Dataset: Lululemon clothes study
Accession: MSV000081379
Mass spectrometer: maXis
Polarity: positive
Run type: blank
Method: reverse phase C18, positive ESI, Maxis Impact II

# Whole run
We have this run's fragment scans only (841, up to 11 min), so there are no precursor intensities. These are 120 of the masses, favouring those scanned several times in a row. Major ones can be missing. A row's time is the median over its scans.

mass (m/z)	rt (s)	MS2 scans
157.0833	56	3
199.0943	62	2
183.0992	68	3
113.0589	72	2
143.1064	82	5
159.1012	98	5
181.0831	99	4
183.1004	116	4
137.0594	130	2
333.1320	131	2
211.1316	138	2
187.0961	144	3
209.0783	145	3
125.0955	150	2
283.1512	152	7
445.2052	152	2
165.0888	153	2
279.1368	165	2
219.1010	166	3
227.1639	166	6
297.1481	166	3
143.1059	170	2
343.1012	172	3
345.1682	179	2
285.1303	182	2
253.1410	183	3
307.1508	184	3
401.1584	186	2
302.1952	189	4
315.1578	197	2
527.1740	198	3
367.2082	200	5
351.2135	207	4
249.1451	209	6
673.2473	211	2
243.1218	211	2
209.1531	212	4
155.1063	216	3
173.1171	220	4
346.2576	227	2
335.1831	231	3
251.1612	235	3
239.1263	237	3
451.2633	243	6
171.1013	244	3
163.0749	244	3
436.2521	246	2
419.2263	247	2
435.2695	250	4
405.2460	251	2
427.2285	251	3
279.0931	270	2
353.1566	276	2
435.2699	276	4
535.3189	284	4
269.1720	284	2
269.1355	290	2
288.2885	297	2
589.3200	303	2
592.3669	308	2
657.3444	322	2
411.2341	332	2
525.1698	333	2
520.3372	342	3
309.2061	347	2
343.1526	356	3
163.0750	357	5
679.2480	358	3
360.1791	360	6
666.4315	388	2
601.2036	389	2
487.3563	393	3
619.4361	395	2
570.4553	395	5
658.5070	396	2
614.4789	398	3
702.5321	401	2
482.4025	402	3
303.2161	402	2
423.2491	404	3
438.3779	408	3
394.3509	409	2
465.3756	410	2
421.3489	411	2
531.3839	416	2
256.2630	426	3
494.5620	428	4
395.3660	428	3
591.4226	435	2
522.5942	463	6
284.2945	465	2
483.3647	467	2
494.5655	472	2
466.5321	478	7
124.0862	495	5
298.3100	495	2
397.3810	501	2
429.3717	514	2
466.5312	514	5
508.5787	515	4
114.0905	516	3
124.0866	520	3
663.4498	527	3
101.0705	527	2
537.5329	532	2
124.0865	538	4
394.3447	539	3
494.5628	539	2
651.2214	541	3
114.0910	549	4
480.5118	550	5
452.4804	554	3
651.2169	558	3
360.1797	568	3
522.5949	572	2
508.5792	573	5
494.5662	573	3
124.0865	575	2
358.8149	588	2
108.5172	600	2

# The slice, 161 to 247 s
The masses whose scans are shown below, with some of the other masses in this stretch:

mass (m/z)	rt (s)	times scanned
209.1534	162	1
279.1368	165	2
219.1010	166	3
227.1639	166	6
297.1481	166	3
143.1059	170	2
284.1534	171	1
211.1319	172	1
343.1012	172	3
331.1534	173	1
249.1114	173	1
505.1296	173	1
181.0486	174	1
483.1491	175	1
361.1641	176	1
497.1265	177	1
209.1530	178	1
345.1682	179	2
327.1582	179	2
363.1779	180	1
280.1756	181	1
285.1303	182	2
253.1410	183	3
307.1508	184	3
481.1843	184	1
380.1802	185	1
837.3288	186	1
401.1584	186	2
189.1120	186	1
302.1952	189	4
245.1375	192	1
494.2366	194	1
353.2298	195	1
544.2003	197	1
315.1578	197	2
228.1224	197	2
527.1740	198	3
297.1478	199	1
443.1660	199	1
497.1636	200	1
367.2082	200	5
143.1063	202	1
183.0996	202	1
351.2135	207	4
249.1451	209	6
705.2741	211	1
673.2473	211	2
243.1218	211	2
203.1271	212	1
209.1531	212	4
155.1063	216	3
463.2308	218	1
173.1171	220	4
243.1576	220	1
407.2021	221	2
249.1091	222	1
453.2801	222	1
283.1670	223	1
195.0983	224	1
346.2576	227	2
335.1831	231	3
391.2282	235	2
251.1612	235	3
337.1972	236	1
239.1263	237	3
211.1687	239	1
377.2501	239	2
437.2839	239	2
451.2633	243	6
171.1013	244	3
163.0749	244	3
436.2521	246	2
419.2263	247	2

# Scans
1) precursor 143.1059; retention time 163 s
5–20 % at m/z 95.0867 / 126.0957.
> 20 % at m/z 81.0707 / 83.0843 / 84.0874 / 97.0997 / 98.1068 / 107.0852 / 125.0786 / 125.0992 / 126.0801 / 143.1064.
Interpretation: The ion is C8H15O2+. This scan alone may not settle the call.

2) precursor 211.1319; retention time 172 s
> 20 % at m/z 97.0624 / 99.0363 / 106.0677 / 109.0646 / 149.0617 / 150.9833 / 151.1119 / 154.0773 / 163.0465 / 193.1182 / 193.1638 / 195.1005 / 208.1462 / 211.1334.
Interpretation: Best ion formula, uncertain: C12H19O3+. This scan alone may not settle the call. Some main peaks are unassigned, so the spectrum may be mixed.

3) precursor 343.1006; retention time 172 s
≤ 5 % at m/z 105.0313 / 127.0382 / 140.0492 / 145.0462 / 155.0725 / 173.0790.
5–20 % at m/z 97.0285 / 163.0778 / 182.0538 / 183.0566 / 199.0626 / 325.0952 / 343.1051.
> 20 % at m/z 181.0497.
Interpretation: The ion is C15H19O9+. Estimated probability 0.99.
Peak formulas, by exact mass:
  343.1051 C15H19O9+ precursor
  325.0952 C15H17O8+ (loss of H2O)
  199.0626 C9H11O5+
  181.0497 C9H9O4+
  127.0382 C6H7O3+
  97.0285 C5H5O2+

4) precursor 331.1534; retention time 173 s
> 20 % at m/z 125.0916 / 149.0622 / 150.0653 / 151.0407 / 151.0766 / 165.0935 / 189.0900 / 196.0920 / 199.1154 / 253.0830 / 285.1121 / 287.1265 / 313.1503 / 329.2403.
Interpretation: The ion is C19H23O5+. This scan alone may not settle the call. Some main peaks are unassigned, so the spectrum may be mixed.

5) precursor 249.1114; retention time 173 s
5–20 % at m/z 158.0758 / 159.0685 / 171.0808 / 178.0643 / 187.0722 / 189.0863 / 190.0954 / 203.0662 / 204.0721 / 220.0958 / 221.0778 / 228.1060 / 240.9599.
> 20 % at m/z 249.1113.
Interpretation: Best ion formula, uncertain: C14H17O4+. This scan alone may not settle the call. Some main peaks are unassigned, so the spectrum may be mixed.

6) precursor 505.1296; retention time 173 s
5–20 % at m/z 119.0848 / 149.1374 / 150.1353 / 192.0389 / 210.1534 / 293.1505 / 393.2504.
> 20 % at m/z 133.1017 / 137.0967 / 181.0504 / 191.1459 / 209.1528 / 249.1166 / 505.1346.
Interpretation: The ion is C22H26NaO12+. Another ion of the same compound would help confirm this.

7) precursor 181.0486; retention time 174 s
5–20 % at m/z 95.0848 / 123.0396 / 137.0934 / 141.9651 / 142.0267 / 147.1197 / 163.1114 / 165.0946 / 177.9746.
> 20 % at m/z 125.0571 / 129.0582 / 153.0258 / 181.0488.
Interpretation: Best ion formula, uncertain: C9H9O4+. This scan alone may not settle the call. Some main peaks are unassigned, so the spectrum may be mixed.

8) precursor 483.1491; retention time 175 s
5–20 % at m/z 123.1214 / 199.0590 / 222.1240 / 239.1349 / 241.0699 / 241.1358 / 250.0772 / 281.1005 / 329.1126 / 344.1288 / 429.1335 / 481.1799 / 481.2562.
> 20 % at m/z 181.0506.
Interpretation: Tentatively 4-Hydroxy-2-methoxyphenol 1-O-(6-O-syringoyl)glucoside, COc1cc(O)ccc1OC1OC(COC(=O)c2cc(OC)c(O)c(OC)c2)C(O)C(O)C1O or a related isomer (C22H26O12, [M+H]+). Estimated probability 0.51. Class: Tannins. This scan alone may not settle the call.
Peak formulas, by exact mass:
  281.1005 C14H17O6+
  241.0699 C11H13O6+
  199.0590 C9H11O5+
  181.0506 C9H9O4+
Ranked candidates for C22H26O12 [M+H]+:
  4-Hydroxy-2-methoxyphenol 1-O-(6-O-syringoyl)glucoside, COc1cc(O)ccc1OC1OC(COC(=O)c2cc(OC)c(O)c(OC)c2)C(O)C(O)C1O, p=0.19
  COc1cc(OC2OC(COC(=O)c3cc(OC)c(O)c(OC)c3)C(O)C(O)C2O)ccc1O, p=0.16
  none of these, p=0.65

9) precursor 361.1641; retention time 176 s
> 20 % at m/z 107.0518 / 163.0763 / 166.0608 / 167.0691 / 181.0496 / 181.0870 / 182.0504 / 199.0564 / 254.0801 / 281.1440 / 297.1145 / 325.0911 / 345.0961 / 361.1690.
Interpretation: The ion is C20H25O6+. Some main peaks are unassigned, so the spectrum may be mixed.

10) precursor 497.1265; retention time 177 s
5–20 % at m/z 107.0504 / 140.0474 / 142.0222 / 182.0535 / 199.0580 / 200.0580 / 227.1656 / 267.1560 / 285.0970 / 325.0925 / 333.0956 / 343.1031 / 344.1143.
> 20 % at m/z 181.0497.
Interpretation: Tentatively COc1cc(C(=O)OCC2OC(Oc3cc(C(=O)O)ccc3O)C(O)C(O)C2O)cc(OC)c1O or a related isomer (C22H24O13, [M+H]+). Estimated probability 0.52. Class: Tannins. This scan alone may not settle the call.
Peak formulas, by exact mass:
  343.1031 C15H19O9+
  333.0956 C17H17O7+
  325.0925 C15H17O8+
  285.0970 C13H17O7+
  199.0580 C9H11O5+
  181.0497 C9H9O4+
  107.0504 C7H7O+

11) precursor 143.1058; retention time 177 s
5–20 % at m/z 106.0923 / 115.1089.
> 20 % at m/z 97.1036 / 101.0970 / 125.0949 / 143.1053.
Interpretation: Ion C8H15O2+, likely [M+H]+ of C8H14O2; structure open. Estimated probability 0.85.
Peak formulas, by exact mass:
  143.1053 C8H15O2+ precursor
  125.0949 C8H13O+ (loss of H2O)
  101.0970 C6H13O+ (loss of C2H2O)
Ranked candidates for C8H14O2 [M+H]+:
  CCCC1CCCC(=O)O1, p=0.35
  3,3,5-trimethyloxan-2-one, CC1COC(=O)C(C)(C)C1, p=0.13
  5,6-dimethyloxepan-2-one, CC1CCC(=O)OCC1C, p=0.05
  none of these, p=0.47

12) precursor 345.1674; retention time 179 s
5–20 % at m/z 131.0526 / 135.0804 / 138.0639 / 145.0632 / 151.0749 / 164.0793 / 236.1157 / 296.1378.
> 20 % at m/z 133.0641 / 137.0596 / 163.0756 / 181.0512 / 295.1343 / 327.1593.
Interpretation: [M+H-H2O]+ of C20H26O6; best candidate, uncertain: Secoisolariciresinol, COc1cc(CC(CO)C(CO)Cc2ccc(O)c(OC)c2)ccc1O. Estimated probability 0.56. Class: Dibenzylbutane lignans.
Peak formulas, by exact mass:
  327.1593 C20H23O4+ (loss of H2O)
  295.1343 C19H19O3+
  181.0512 C9H9O4+
  163.0756 C10H11O2+
  151.0749 C9H11O2+
  145.0632 C10H9O+
  137.0596 C8H9O2+
  135.0804 C9H11O+
  133.0641 C9H9O+
Ranked candidates:
  Secoisolariciresinol, COc1cc(CC(CO)C(CO)Cc2ccc(O)c(OC)c2)ccc1O as [M+H-H2O]+, p=0.56
  3,4-Divanillyltetrahydrofuran, COc1cc(CC2COCC2Cc2ccc(O)c(OC)c2)ccc1O as [M+H]+, p=0.20
  none of these, p=0.24

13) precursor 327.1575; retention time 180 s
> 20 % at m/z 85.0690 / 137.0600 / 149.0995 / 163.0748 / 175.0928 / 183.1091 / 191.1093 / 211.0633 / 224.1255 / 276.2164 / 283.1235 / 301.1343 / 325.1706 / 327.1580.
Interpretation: Best ion formula, uncertain: C20H23O4+. This scan alone may not settle the call. Some main peaks are unassigned, so the spectrum may be mixed.

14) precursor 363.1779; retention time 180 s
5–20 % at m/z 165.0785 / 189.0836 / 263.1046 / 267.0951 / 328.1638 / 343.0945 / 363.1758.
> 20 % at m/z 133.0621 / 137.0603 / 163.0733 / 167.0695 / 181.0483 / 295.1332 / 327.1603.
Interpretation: Tentatively Secoisolariciresinol, COc1cc(CC(CO)C(CO)Cc2ccc(O)c(OC)c2)ccc1O or a related isomer (C20H26O6, [M+H]+). Some main peaks are unassigned, so the spectrum may be mixed.

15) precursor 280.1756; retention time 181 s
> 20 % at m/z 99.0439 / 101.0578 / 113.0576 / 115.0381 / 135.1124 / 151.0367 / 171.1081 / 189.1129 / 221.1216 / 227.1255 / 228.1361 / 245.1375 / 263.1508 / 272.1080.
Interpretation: Best ion formula, uncertain: C12H26NO6+. This scan alone may not settle the call.

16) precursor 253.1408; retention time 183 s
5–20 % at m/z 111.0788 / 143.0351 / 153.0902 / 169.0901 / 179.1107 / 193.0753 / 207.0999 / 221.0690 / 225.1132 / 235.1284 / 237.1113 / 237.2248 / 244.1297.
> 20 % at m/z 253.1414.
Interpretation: Best ion formula, uncertain: C12H22NaO4+. This scan alone may not settle the call.

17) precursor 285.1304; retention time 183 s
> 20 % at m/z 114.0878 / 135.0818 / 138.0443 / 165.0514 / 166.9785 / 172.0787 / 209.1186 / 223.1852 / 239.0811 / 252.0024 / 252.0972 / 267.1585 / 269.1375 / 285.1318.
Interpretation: Best ion formula, uncertain: C12H22NaO6+. Another ion of the same compound would help confirm this.

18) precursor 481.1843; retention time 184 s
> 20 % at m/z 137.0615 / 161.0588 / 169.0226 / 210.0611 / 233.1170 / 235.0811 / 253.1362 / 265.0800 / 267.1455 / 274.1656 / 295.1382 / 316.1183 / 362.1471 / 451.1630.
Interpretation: Small ions: 169.0226 C6H5N2O4+. No confident formula. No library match.

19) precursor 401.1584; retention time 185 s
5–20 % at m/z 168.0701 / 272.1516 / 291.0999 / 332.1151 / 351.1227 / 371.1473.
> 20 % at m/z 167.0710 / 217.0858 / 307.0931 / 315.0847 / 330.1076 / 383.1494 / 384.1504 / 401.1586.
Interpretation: [M+H-H2O]+ of C22H26O8; best candidate, uncertain: syringaresinol, COc1cc(C2OCC3C(c4cc(OC)c(O)c(OC)c4)OCC23)cc(OC)c1O. Estimated probability 0.54.
Peak formulas, by exact mass:
  401.1586 C22H25O7+ precursor
  383.1494 C22H23O6+ (loss of H2O)
  371.1473 C21H23O6+ (loss of CH2O)
  351.1227 C21H19O5+
  315.0847 C17H15O6+ (loss of C5H10O)
  307.0931 C19H15O4+
  291.0999 C19H15O3+
  217.0858 C13H13O3+
  167.0710 C9H11O3+
Ranked candidates for C22H26O8 [M+H-H2O]+:
  syringaresinol, COc1cc(C2OCC3C(c4cc(OC)c(O)c(OC)c4)OCC23)cc(OC)c1O, p=0.54
  none of these, p=0.46

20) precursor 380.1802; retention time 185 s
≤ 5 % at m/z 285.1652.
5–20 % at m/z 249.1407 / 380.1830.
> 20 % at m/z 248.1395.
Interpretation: Likely CCCCCC(=O)Cc1cnc2ccn(C3OC(CO)C(O)C3O)c(=O)n12 (C18H25N3O6, [M+H]+). Estimated probability 0.73. Class: Pyrimidine nucleosides.
Peak formulas, by exact mass:
  380.1830 C18H26N3O6+ precursor
  248.1395 C13H18N3O2+
Ranked candidates for C18H25N3O6 [M+H]+:
  CCCCCC(=O)Cc1cnc2ccn(C3OC(CO)C(O)C3O)c(=O)n12, p=0.73
  none of these, p=0.27

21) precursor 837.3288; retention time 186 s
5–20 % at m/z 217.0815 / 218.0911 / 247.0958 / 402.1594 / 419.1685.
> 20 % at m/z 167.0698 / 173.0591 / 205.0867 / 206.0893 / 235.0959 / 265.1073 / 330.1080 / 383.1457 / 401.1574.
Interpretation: Comes out with scan 19, and the two masses fit one molecule, C22H26O8, as [M+H-H2O]+ there and [2M+H]+ here. That would make the ion C44H53O16+.
Peak formulas, by exact mass:
  265.1073 C14H17O5+
  247.0958 C14H15O4+
  235.0959 C13H15O4+
  205.0867 C12H13O3+
  173.0591 C11H9O2+
  167.0698 C9H11O3+

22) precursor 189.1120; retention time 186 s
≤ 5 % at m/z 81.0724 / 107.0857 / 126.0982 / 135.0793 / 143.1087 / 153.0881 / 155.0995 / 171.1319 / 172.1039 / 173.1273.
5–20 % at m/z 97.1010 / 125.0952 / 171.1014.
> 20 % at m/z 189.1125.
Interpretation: Ion C9H17O4+, likely [M+H]+ of C9H16O4; structure open. This scan alone may not settle the call. Estimated probability 0.91.
Peak formulas, by exact mass:
  189.1125 C9H17O4+ precursor
  171.1014 C9H15O3+ (loss of H2O)
  135.0793 C9H11O+ (loss of 3 H2O)
  125.0952 C8H13O+ (loss of CH2O2 + H2O)
  107.0857 C8H11+
  97.1010 C7H13+ (loss of C2H4O4)
Ranked candidates for C9H16O4 [M+H]+:
  Azelaic acid, O=C(O)CCCCCCCC(=O)O, p=0.36
  none of these, p=0.64

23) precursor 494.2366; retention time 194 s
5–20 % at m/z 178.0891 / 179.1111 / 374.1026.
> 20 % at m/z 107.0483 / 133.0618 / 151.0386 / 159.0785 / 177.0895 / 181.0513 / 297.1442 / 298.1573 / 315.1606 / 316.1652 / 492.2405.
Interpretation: The ion is C25H36NO9+. Estimated probability 0.93.
Peak formulas, by exact mass:
  315.1606 C19H23O4+
  298.1573 C22H20N+
  181.0513 C9H9O4+
  177.0895 C11H13O2+
  151.0386 C8H7O3+
  107.0483 C7H7O+

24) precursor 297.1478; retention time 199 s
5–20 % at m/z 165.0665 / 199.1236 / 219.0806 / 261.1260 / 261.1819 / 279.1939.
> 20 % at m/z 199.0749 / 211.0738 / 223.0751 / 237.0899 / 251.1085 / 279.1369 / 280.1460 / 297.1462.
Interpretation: The ion is C19H21O3+. May be an in-source fragment. Estimated probability 0.93.
Peak formulas, by exact mass:
  297.1462 C19H21O3+ precursor
  279.1369 C19H19O2+ (loss of H2O)
  261.1260 C19H17O+ (loss of 2 H2O)
  251.1085 C17H15O2+ (loss of C2H6O)
  237.0899 C16H13O2+ (loss of C3H8O)
  223.0751 C15H11O2+ (loss of C4H10O)
  219.0806 C16H11O+
  211.0738 C14H11O2+ (loss of C5H10O)
  199.0749 C13H11O2+ (loss of C6H10O)

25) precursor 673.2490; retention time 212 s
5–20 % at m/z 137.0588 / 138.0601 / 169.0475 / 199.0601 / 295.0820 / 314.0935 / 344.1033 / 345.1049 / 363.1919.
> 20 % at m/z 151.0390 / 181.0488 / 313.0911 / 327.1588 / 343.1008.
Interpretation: Ion C34H41O14+, likely [M+H]+ of C34H40O14; structure open. Estimated probability 0.94. Class: Tannins.
Peak formulas, by exact mass:
  363.1919 C24H27O3+
  345.1049 C11H21O12+
  327.1588 C20H23O4+
  313.0911 C14H17O8+
  295.0820 C14H15O7+
  199.0601 C9H11O5+
  181.0488 C9H9O4+
  151.0390 C8H7O3+
  137.0588 C8H9O2+
Ranked candidates for C34H40O14 [M+H]+:
  COc1cc(C(=O)OCC2OC(OCC3c4cc(CCCO)cc(OC)c4OC3c3ccc(O)c(OC)c3)C(O)C(O)C2O)ccc1O (in silico), p=0.10
  COc1cc(OC2OC(COC(=O)c3ccc(O)c(OC)c3)C(O)C(O)C2O)cc(C2Oc3c(OC)cc(CCCO)cc3C2CO)c1, p=0.06
  Saccharumoside A, COc1cc(C(=O)OCC2OC(Oc3ccc(C4Oc5c(OC)cc(CCCO)cc5C4CO)cc3OC)C(O)C(O)C2O)ccc1O, p=0.03
  none of these, p=0.81

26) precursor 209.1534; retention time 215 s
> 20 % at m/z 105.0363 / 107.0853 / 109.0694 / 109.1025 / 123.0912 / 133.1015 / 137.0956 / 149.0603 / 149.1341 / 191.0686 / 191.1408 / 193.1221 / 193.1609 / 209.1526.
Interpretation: The ion is C13H21O2+. Estimated probability 0.99.
Peak formulas, by exact mass:
  209.1526 C13H21O2+ precursor
  193.1221 C12H17O2+ (loss of CH4)
  149.1341 C11H17+ (loss of C2H4O2)
  137.0956 C9H13O+ (loss of C4H8O)
  133.1015 C10H13+ (loss of C3H8O2)
  109.1025 C8H13+
  107.0853 C8H11+
Ranked candidates for C13H20O2 [M+H]+:
  CC(=O)C=CC12OC1(C)CCCC2(C)C, p=0.24
  CC1=CC(=O)CC(C)(C)C1C=CC(C)O, p=0.11
  none of these, p=0.65

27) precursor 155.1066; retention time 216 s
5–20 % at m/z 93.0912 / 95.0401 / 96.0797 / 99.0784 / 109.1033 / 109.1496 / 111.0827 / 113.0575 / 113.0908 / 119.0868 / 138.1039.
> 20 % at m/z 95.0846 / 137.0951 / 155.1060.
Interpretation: Ion C9H15O2+, likely [M+H]+ of C9H14O2; structure open. Estimated probability 0.90.
Peak formulas, by exact mass:
  155.1060 C9H15O2+ precursor
  137.0951 C9H13O+ (loss of H2O)
  119.0868 C9H11+ (loss of 2 H2O)
  95.0846 C7H11+ (loss of C2H4O2)
Ranked candidates for C9H14O2 [M+H]+:
  Octahydrocoumarin, trans-(-)-, O=C1CCC2CCCCC2O1, p=0.25
  9-methyl-1-oxaspiro[4.4]nonan-2-one, CC1CCCC12CCC(=O)O2, p=0.08
  Godecke, O=C1CC2(CCCCC2)CO1, p=0.05
  none of these, p=0.62

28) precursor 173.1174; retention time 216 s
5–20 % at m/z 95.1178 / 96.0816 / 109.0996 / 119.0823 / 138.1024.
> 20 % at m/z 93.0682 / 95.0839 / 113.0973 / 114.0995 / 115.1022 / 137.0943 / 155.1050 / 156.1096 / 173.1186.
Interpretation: Ion C9H17O3+, likely [M+H]+ of C9H16O3; structure open. Estimated probability 0.91.
Peak formulas, by exact mass:
  173.1186 C9H17O3+ precursor
  155.1050 C9H15O2+ (loss of H2O)
  137.0943 C9H13O+ (loss of 2 H2O)
  113.0973 C7H13O+ (loss of C2H4O2)
  109.0996 C8H13+ (loss of CH2O2 + H2O)
  95.0839 C7H11+ (loss of C2H6O3)
  93.0682 C7H9+

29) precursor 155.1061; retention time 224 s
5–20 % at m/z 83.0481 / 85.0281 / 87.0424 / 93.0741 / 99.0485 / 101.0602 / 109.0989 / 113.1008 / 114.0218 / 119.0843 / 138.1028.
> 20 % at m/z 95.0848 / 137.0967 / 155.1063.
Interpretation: Appears at about the same time as scan 28, and the two masses fit one molecule, C9H16O3, as [M+H]+ there and [M+H-H2O]+ here. That would make the ion C9H15O2+.
Peak formulas, by exact mass:
  155.1063 C9H15O2+ precursor
  137.0967 C9H13O+ (loss of H2O)
  119.0843 C9H11+ (loss of 2 H2O)
  101.0602 C5H9O2+ (loss of C4H6)
  95.0848 C7H11+ (loss of C2H4O2)
  87.0424 C4H7O2+ (loss of C5H8)
  85.0281 C4H5O2+ (loss of C5H10)
  83.0481 C5H7O+ (loss of C4H8O)
Ranked candidates for C9H14O2 [M+H]+:
  Octahydrocoumarin, trans-(-)-, O=C1CCC2CCCCC2O1, p=0.33
  5-pent-1-enyloxolan-2-one, CCCC=CC1CCC(=O)O1, p=0.18
  5-(3-methylbut-1-enyl)oxolan-2-one, CC(C)C=CC1CCC(=O)O1, p=0.05
  5-(2,2-dimethylcyclopropyl)oxolan-2-one, CC1(C)CC1C1CCC(=O)O1, p=0.03
  none of these, p=0.41

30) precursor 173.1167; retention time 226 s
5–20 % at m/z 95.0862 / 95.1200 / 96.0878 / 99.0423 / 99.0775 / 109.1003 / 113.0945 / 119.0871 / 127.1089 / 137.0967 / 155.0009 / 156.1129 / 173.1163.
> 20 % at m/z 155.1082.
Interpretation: Level 3: related to the [M+H]+ ion of delta-Decalactone, CCCCCC1CCCC(=O)O1, with +O -CH2 (+1.9793 Da). Likely C9H16O3, observed as [M+H]+. The scaffold is a hypothesis.
Peak formulas, by exact mass:
  173.1163 C9H17O3+ precursor
  155.1082 C9H15O2+ (loss of H2O)
  137.0967 C9H13O+ (loss of 2 H2O)
  113.0945 C7H13O+ (loss of C2H4O2)
  109.1003 C8H13+ (loss of CH2O2 + H2O)
  99.0423 C5H7O2+ (loss of C4H10O)
  95.0862 C7H11+ (loss of C2H6O3)

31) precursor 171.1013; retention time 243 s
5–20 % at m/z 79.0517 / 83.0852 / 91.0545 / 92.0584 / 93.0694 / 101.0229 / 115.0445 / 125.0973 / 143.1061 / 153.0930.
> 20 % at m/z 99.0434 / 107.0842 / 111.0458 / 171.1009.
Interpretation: The ion is C9H15O3+. Estimated probability 1.00.
Peak formulas, by exact mass:
  171.1009 C9H15O3+ precursor
  153.0930 C9H13O2+ (loss of H2O)
  143.1061 C8H15O2+ (loss of CO)
  125.0973 C8H13O+ (loss of CH2O2)
  111.0458 C6H7O2+ (loss of C3H8O)
  107.0842 C8H11+ (loss of CH2O2 + H2O)
  101.0229 C4H5O3+ (loss of C5H10)
  99.0434 C5H7O2+ (loss of C4H8O)
  93.0694 C7H9+ (loss of C2H6O3)
  91.0545 C7H7+
  83.0852 C6H11+ (loss of C3H4O3)

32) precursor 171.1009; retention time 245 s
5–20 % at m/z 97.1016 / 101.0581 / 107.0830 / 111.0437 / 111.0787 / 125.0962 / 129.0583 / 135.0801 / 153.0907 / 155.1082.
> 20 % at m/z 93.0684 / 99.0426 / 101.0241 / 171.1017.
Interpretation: The ion is C9H15O3+. Estimated probability 0.95.
Peak formulas, by exact mass:
  171.1017 C9H15O3+ precursor
  153.0907 C9H13O2+ (loss of H2O)
  135.0801 C9H11O+ (loss of 2 H2O)
  125.0962 C8H13O+ (loss of CH2O2)
  111.0787 C7H11O+ (loss of C2H4O2)
  111.0437 C6H7O2+ (loss of C3H8O)
  101.0581 C5H9O2+ (loss of C4H6O)
  101.0241 C4H5O3+ (loss of C5H10)
  99.0426 C5H7O2+ (loss of C4H8O)
  97.1016 C7H13+ (loss of C2H2O3)
  93.0684 C7H9+ (loss of C2H6O3)

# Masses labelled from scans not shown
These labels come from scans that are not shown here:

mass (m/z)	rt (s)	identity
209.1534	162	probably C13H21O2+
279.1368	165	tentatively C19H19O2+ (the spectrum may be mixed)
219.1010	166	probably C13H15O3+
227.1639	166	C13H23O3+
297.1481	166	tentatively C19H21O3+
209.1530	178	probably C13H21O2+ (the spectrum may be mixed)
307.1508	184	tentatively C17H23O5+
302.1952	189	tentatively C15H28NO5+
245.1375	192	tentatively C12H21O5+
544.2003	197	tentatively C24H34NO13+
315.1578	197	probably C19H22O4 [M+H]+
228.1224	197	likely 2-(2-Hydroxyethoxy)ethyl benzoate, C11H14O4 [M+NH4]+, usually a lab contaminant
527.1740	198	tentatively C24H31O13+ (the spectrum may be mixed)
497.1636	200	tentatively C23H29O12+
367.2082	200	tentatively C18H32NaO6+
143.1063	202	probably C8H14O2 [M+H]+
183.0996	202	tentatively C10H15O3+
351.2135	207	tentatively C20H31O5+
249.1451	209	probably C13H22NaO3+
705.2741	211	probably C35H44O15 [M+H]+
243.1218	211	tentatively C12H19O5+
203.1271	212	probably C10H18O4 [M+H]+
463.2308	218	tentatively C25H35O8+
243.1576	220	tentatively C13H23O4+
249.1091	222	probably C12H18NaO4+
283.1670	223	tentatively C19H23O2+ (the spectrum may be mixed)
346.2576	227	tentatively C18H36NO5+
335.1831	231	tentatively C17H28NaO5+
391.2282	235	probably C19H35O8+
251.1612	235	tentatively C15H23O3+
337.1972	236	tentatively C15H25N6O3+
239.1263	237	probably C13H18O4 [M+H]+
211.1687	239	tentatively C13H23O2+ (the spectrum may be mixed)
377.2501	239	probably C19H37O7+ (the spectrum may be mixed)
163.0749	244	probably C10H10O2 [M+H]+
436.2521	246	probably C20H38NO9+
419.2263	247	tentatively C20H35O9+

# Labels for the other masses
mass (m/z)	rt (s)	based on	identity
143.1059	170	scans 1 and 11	probably C8H14O2 [M+H]+
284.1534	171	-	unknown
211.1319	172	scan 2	tentatively C12H19O3+ (the spectrum may be mixed)
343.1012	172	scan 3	C15H19O9+
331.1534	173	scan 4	probably C19H23O5+ (the spectrum may be mixed)
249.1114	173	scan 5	tentatively C14H17O4+ (the spectrum may be mixed)
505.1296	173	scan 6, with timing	probably [M+Na]+ of the molecule that gives 483.1491 (C22H26O12)
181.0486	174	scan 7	tentatively C9H9O4+ (the spectrum may be mixed)
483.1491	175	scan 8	tentatively 4-Hydroxy-2-methoxyphenol 1-O-(6-O-syringoyl)glucoside or an isomer, C22H26O12 [M+H]+
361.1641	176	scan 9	probably C20H25O6+ (the spectrum may be mixed)
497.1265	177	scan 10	tentatively COc1cc(C(=O)OCC2OC(Oc3cc(C(=O)O)ccc3O)C(O)C(O)C2O)cc(OC)c1O or an isomer, C22H24O13 [M+H]+
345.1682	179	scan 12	tentatively Secoisolariciresinol, C20H26O6 [M+H-H2O]+
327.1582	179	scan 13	tentatively C20H23O4+ (the spectrum may be mixed)
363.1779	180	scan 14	tentatively Secoisolariciresinol or an isomer, C20H26O6 [M+H]+ (the spectrum may be mixed)
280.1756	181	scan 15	tentatively C12H26NO6+
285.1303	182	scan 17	tentatively C12H22NaO6+
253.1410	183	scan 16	tentatively C12H22NaO4+
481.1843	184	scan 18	unknown
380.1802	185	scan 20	likely CCCCCC(=O)Cc1cnc2ccn(C3OC(CO)C(O)C3O)c(=O)n12, C18H25N3O6 [M+H]+
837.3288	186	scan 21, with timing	probably [2M+H]+ of the molecule that gives 401.1584 (tentatively syringaresinol)
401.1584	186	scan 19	tentatively syringaresinol, C22H26O8 [M+H-H2O]+
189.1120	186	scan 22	probably C9H16O4 [M+H]+
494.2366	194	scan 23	C25H36NO9+
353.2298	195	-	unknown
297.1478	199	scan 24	C19H21O3+
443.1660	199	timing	probably [2M+Na]+ of the molecule that gives 228.1224 (likely 2-(2-Hydroxyethoxy)ethyl benzoate), usually a lab contaminant
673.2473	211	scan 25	probably C34H40O14 [M+H]+
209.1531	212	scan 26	C13H21O2+
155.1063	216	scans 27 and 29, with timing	probably [M+H-H2O]+ of the molecule that gives 173.1171 (C9H16O3)
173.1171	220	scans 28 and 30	probably C9H16O3 [M+H]+
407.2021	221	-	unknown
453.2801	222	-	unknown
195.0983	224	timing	probably [M+Na]+ of the molecule that gives 173.1171 (C9H16O3)
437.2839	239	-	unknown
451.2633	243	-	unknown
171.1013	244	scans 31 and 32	C9H15O3+

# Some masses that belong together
- At 175 s, 2 masses probably come from one molecule, tentatively 4-Hydroxy-2-methoxyphenol 1-O-(6-O-syringoyl)glucoside or an isomer (C22H26O12): 483.1491 [M+H]+ and 505.1296 [M+Na]+.
- At 186 s, 2 masses probably come from one molecule, tentatively syringaresinol (C22H26O8): 401.1584 [M+H-H2O]+ and 837.3288 [2M+H]+.
- At 197 s, 2 masses probably come from one molecule, likely 2-(2-Hydroxyethoxy)ethyl benzoate (C11H14O4), usually a lab contaminant: 228.1224 [M+NH4]+ and 443.1660 [2M+Na]+.
- At 220 s, 3 masses probably come from one molecule, C9H16O3: 173.1171 [M+H]+, 195.0983 [M+Na]+ and 155.1063 [M+H-H2O]+.